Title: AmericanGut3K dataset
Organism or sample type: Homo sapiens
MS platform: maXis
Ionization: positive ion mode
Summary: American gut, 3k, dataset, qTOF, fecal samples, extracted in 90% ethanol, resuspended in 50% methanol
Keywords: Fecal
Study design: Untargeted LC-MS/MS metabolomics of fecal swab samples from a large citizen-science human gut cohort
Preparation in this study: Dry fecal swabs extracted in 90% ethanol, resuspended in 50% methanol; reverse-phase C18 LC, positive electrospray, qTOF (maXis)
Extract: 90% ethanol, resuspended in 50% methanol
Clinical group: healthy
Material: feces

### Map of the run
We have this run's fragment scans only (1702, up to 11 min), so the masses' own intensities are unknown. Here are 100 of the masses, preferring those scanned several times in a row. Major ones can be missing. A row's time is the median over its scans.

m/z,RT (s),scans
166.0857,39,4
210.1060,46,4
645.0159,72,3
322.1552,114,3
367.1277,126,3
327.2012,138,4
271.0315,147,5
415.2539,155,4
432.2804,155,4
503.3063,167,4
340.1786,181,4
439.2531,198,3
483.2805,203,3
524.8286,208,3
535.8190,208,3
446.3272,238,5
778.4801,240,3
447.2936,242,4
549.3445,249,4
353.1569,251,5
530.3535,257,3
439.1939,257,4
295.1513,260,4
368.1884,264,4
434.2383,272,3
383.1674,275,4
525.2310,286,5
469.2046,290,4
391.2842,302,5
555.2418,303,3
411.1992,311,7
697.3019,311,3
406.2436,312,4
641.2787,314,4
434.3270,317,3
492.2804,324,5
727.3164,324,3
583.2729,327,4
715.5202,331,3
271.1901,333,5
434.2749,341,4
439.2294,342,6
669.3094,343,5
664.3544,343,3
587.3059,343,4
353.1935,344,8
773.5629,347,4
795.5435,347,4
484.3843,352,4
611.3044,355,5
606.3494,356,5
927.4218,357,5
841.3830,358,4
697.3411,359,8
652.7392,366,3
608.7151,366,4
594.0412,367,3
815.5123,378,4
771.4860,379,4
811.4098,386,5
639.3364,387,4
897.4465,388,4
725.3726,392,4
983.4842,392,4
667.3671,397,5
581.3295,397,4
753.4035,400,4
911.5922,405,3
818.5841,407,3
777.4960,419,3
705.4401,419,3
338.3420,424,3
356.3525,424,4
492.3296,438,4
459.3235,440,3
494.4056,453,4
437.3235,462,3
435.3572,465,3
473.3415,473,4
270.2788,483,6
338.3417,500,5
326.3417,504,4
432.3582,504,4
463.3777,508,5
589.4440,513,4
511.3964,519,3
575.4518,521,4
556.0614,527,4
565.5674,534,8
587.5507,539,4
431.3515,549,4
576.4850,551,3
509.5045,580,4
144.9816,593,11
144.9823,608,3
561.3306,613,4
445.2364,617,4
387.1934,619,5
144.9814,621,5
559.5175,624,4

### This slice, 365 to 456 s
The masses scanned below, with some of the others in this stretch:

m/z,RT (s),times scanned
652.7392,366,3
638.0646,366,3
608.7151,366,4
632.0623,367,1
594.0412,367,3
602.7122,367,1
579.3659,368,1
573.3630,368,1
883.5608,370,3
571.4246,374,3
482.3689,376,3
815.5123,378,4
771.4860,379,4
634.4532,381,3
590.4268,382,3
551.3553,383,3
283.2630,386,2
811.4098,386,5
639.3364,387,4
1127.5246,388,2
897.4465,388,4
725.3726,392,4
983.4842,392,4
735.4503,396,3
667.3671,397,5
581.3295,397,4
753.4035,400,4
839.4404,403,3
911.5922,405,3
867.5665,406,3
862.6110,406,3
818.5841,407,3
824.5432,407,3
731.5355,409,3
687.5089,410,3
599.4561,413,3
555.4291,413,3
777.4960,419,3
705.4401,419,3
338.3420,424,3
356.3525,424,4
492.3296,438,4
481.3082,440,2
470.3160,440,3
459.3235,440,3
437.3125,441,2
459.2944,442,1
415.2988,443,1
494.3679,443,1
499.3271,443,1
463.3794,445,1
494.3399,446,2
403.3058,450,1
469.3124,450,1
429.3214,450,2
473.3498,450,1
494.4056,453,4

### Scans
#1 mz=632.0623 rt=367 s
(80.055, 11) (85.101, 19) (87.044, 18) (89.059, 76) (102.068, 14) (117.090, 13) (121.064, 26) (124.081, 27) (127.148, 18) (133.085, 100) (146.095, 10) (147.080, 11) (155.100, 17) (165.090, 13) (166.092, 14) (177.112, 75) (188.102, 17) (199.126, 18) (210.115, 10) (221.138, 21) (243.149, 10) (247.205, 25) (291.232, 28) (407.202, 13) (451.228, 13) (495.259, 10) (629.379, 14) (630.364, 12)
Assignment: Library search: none. Formula: undetermined. Small ions: 127.148 C9H19+, 89.059 C4H9O2+, 87.044 C4H7O2+, 85.101 C6H13+. Often a marker: 89.059 (polyethylene glycol unit); isomers are possible.

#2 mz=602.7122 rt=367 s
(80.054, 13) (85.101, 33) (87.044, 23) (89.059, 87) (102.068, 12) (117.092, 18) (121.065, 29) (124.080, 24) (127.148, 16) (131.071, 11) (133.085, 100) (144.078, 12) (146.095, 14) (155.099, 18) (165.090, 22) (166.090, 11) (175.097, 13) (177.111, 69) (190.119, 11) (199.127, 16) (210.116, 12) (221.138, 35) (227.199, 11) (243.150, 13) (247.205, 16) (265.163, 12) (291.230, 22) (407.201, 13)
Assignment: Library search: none. Formula: undetermined. Small ions: 131.071 C6H11O3+, 127.148 C9H19+, 121.065 C8H9O+, 117.092 C6H13O2+, 89.059 C4H9O2+, 87.044 C4H7O2+, 85.101 C6H13+. Often a marker: 89.059 (polyethylene glycol unit); isomers are possible.

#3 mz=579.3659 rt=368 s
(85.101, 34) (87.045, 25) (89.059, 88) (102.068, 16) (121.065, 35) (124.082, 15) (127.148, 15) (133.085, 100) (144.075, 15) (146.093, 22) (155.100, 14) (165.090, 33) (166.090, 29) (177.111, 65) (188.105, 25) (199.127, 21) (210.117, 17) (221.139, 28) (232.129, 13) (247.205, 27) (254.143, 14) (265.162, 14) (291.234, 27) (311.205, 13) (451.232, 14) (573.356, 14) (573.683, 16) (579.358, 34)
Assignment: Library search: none. Formula: undetermined. Small ions: 127.148 C9H19+, 121.065 C8H9O+, 89.059 C4H9O2+, 87.045 C4H7O2+, 85.101 C6H13+. Often a marker: 89.059 (polyethylene glycol unit); isomers are possible.

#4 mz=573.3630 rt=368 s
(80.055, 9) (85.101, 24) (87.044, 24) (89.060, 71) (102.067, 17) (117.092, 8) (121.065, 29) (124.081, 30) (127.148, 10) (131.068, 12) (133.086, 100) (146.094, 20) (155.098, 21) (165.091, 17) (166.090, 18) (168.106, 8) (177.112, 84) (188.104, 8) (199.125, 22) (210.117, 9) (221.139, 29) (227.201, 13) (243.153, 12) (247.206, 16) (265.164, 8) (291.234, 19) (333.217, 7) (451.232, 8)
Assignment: Ion C30H53O10+, likely [M+H]+ of C30H52O10; structure open.
Peaks:
- 85.101 C6H13+
- 87.044 C4H7O2+
- 89.060 C4H9O2+
- 117.092 C6H13O2+
- 121.065 C8H9O+
- 127.148 C9H19+
- 165.091 C10H13O2+
- 177.112 C8H17O4+
- 221.139 C10H21O5+
- 227.201 C14H27O2+
- 247.206 C17H27O+
- 265.164 C12H25O6+

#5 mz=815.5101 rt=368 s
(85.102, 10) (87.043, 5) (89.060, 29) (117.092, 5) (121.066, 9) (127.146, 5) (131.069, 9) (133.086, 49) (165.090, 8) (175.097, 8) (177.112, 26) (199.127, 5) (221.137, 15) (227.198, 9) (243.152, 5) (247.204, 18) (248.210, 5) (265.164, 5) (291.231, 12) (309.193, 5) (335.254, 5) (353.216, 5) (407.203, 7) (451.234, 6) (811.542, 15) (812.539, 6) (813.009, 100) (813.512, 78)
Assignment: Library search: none. Formula: undetermined. Small ions: 89.060 C4H9O2+. Often a marker: 89.060 (polyethylene glycol unit); isomers are possible.

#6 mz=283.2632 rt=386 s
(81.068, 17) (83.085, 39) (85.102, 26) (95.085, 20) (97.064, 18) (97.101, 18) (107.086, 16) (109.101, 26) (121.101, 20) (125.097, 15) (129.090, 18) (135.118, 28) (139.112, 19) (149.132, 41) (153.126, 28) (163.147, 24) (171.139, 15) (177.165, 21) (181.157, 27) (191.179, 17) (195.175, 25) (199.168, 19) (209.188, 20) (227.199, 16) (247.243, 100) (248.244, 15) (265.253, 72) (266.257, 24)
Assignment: The ion is C18H35O2+.
Peaks:
- 83.085 C6H11+
- 85.102 C6H13+ (loss of C12H22O2)
- 95.085 C7H11+ (loss of C11H24O2)
- 97.064 C6H9O+ (loss of C12H26O)
- 97.101 C7H13+ (loss of C11H22O2)
- 107.086 C8H11+
- 109.101 C8H13+ (loss of C10H22O2)
- 121.101 C9H13+
- 129.090 C7H13O2+ (loss of C11H22)
- 139.112 C9H15O+ (loss of C9H20O)
- 149.132 C11H17+
- 171.139 C10H19O2+ (loss of C8H16)
- 195.175 C13H23O+ (loss of C5H12O)
- 199.168 C12H23O2+ (loss of C6H12)
- 227.199 C14H27O2+ (loss of C4H8)
- 247.243 C18H31+ (loss of 2 H2O)
- 265.253 C18H33O+ (loss of H2O)

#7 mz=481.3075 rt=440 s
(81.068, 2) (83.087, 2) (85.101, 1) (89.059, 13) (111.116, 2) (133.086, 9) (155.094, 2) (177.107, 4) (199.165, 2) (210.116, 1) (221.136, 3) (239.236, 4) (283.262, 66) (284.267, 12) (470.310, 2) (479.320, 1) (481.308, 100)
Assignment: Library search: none. Formula: undetermined. Small ions: 89.059 C4H9O2+. Often a marker: 89.059 (polyethylene glycol unit); isomers are possible.

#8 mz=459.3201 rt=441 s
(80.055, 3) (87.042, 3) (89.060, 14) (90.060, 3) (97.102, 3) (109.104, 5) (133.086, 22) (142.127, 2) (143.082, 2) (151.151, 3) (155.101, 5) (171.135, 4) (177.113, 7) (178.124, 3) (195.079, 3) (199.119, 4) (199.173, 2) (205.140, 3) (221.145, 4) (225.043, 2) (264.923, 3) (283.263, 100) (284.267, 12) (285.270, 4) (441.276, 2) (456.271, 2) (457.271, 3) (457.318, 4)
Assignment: Ion formula probably C27H43N2O4+. A better scan would help confirm this.
Peaks:
- 283.263 C18H35O2+ (loss of C9H8N2O2)

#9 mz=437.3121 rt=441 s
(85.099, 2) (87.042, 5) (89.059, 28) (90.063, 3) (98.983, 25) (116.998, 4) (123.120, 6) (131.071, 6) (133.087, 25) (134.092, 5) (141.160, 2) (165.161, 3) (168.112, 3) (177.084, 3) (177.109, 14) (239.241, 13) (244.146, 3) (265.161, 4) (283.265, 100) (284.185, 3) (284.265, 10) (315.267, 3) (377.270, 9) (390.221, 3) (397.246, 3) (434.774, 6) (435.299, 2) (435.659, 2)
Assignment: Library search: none. Formula: undetermined. Small ions: 89.059 C4H9O2+. Often a marker: 89.059 (polyethylene glycol unit); isomers are possible.

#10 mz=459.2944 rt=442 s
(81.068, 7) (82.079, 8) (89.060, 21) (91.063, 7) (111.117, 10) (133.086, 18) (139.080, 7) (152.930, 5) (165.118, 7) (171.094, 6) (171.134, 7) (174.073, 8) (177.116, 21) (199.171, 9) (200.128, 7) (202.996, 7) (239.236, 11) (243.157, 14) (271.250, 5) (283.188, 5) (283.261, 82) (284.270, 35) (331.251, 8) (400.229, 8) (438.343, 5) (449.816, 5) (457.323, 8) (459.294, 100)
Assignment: Ion formula probably C24H43O8+. A better scan would help confirm this.
Peaks:
- 89.060 C4H9O2+
- 111.117 C8H15+
- 239.236 C16H31O+
- 283.261 C18H35O2+ (loss of C6H8O6)
- 459.294 C24H43O8+ (precursor)

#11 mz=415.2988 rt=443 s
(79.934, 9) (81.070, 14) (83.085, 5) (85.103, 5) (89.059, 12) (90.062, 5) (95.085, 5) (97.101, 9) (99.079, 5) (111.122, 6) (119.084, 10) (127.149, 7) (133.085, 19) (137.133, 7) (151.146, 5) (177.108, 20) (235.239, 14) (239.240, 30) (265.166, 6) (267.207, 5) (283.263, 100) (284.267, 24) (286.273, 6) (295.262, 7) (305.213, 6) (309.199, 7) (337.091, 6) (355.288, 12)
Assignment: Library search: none. Formula: undetermined. Small ions: 137.133 C10H17+, 127.149 C9H19+, 97.101 C7H13+, 89.059 C4H9O2+, 81.070 C6H9+.

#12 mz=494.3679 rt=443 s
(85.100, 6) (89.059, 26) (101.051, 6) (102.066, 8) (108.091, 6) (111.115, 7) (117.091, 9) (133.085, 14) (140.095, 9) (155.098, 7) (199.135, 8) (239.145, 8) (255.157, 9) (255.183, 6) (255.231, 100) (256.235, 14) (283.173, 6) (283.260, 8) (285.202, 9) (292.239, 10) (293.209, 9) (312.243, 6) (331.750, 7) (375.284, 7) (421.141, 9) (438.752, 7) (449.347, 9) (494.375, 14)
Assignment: Ion formula probably C29H52NO3S+. A better scan would help confirm this.
Peaks:
- 85.100 C6H13+
- 117.091 C6H13O2+
- 239.145 C14H23OS+
- 255.231 C16H31O2+
- 283.173 C16H27O2S+
- 292.239 C19H32O2+•
- 293.209 C18H29O3+

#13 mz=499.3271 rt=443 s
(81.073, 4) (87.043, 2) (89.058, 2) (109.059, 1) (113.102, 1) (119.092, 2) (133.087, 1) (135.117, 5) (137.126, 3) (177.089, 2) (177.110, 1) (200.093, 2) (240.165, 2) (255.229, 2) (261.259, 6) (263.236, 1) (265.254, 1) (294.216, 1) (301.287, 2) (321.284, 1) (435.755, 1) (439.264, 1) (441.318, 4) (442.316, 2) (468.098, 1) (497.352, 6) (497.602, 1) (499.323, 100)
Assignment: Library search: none. Formula: undetermined. Small ions: 135.117 C10H15+, 87.043 C4H7O2+.

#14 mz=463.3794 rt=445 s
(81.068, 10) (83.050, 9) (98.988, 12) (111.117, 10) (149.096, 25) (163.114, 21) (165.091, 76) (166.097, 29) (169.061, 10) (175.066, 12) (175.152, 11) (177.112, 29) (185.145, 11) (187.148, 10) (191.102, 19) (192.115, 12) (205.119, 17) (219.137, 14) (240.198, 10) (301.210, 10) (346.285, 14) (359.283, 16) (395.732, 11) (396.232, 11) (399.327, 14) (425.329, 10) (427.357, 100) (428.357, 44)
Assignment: Ion formula probably C29H51O4+.
Peaks:
- 83.050 C5H7O+
- 111.117 C8H15+
- 149.096 C10H13O+
- 165.091 C10H13O2+
- 187.148 C14H19+
- 192.115 C12H16O2+•
- 219.137 C14H19O2+
- 346.285 C23H38O2+•
- 399.327 C27H43O2+
- 427.357 C29H47O2+ (loss of 2 H2O)

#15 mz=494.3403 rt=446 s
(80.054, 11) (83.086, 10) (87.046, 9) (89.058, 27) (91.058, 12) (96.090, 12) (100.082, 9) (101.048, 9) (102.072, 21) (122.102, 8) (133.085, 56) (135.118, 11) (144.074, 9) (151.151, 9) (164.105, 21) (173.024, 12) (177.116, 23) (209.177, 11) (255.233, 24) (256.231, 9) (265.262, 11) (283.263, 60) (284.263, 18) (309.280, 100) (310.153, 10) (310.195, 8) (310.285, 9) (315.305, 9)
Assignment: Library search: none. Formula: undetermined. Small ions: 83.086 C6H11+.

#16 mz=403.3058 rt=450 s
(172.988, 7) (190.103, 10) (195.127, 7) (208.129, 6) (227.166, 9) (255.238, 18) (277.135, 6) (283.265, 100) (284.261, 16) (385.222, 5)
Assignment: The ion is C22H43O6+. A better scan would help confirm this.

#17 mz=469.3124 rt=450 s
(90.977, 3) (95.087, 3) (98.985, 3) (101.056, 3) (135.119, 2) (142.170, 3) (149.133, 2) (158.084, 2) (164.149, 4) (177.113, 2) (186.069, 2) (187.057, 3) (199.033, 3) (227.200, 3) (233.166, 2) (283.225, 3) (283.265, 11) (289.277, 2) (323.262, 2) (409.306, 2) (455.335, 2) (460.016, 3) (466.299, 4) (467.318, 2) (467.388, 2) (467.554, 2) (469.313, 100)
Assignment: Ion formula probably C26H45O7+. A better scan would help confirm this.

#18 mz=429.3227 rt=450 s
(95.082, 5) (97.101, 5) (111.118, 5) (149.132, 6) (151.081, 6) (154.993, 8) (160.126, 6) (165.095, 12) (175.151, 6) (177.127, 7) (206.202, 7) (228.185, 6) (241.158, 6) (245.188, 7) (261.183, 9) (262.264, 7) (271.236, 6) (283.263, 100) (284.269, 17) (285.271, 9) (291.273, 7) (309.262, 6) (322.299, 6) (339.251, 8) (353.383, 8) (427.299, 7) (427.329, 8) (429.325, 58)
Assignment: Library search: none. Tentative formulas, best first: C25H41N4O2+ 0.14. Neutral losses: C6H10O4 to 283.263. Small ions: 149.132 C11H17+.

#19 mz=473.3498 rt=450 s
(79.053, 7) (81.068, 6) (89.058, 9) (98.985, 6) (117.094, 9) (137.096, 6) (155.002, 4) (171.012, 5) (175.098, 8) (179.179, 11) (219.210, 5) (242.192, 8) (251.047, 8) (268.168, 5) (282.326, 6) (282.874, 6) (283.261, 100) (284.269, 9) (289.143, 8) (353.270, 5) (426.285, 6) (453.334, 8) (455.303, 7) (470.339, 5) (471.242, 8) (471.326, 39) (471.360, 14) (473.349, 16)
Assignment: Ion formula probably C26H49O7+. A better scan would help confirm this.
Peaks:
- 79.053 C6H7+
- 137.096 C9H13O+
- 179.179 C13H23+
- 219.210 C16H27+
- 283.261 C18H35O2+ (loss of C8H14O5)
- 353.270 C21H37O4+ (loss of C5H12O3)
- 473.349 C26H49O7+ (precursor)

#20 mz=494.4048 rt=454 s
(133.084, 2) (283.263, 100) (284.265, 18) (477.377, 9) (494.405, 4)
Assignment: The ion is C26H56NO7+. Much of the strong signal is not assigned to this ion.

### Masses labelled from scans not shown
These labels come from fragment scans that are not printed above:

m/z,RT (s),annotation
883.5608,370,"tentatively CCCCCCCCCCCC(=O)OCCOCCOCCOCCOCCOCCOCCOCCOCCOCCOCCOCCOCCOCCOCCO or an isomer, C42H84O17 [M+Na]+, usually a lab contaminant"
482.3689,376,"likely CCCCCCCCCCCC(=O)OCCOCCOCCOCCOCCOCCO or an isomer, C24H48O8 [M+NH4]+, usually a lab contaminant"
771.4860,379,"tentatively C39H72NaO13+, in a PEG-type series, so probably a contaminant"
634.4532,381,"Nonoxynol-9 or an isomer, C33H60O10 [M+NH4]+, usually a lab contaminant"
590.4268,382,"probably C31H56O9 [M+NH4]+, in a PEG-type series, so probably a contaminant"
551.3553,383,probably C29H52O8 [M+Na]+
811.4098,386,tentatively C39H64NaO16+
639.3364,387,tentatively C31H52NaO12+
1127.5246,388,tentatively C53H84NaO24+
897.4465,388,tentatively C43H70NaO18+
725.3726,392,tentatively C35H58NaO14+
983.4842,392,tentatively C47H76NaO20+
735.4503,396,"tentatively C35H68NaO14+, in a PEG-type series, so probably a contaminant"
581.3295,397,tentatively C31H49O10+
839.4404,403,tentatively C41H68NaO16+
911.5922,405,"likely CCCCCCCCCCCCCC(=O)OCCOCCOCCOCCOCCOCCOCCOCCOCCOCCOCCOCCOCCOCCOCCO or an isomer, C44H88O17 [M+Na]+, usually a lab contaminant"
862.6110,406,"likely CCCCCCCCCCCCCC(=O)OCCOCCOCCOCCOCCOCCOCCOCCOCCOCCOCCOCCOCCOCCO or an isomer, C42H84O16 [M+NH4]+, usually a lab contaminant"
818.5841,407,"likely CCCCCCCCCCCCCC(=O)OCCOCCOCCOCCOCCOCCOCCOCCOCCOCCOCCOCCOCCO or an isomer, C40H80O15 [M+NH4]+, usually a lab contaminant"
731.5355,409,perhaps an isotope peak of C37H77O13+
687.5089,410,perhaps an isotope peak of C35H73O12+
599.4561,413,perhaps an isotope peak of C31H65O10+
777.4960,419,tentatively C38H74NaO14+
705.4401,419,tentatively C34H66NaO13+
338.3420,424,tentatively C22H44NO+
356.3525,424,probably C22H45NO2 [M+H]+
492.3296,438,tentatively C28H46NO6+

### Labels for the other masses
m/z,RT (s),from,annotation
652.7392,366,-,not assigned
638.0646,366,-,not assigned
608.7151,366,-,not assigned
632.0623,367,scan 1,not assigned
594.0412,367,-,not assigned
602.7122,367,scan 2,not assigned
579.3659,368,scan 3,not assigned
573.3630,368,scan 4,probably C30H52O10 [M+H]+
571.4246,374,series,"probably an ethoxylated polymer, in a series 44.026 Da apart in neutral mass"
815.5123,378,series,"probably an ethoxylated polymer, in a series 44.026 Da apart in neutral mass"
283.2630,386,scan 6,C18H35O2+
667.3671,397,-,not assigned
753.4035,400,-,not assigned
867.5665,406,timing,"probably [M+Na]+ of the molecule that gives 862.6110 (C42H84O16), usually a lab contaminant"
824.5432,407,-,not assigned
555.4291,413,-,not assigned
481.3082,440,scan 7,not assigned
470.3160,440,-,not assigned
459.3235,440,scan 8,tentatively C27H43N2O4+
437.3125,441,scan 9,not assigned
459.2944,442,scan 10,tentatively C24H43O8+
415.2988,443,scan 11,not assigned
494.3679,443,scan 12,tentatively C29H52NO3S+
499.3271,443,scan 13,not assigned
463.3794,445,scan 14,tentatively C29H51O4+
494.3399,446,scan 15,not assigned
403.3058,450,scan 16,probably C22H43O6+
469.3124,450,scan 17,tentatively C26H45O7+
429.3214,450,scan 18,not assigned
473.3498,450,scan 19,tentatively C26H49O7+
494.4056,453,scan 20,probably C26H56NO7+ (the spectrum may be mixed)

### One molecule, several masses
- At 406 s, 2 masses probably come from one molecule, likely CCCCCCCCCCCCCC(=O)OCCOCCOCCOCCOCCOCCOCCOCCOCCOCCOCCOCCOCCOCCO or an isomer (C42H84O16), usually a lab contaminant: 862.6110 [M+NH4]+ and 867.5665 [M+Na]+.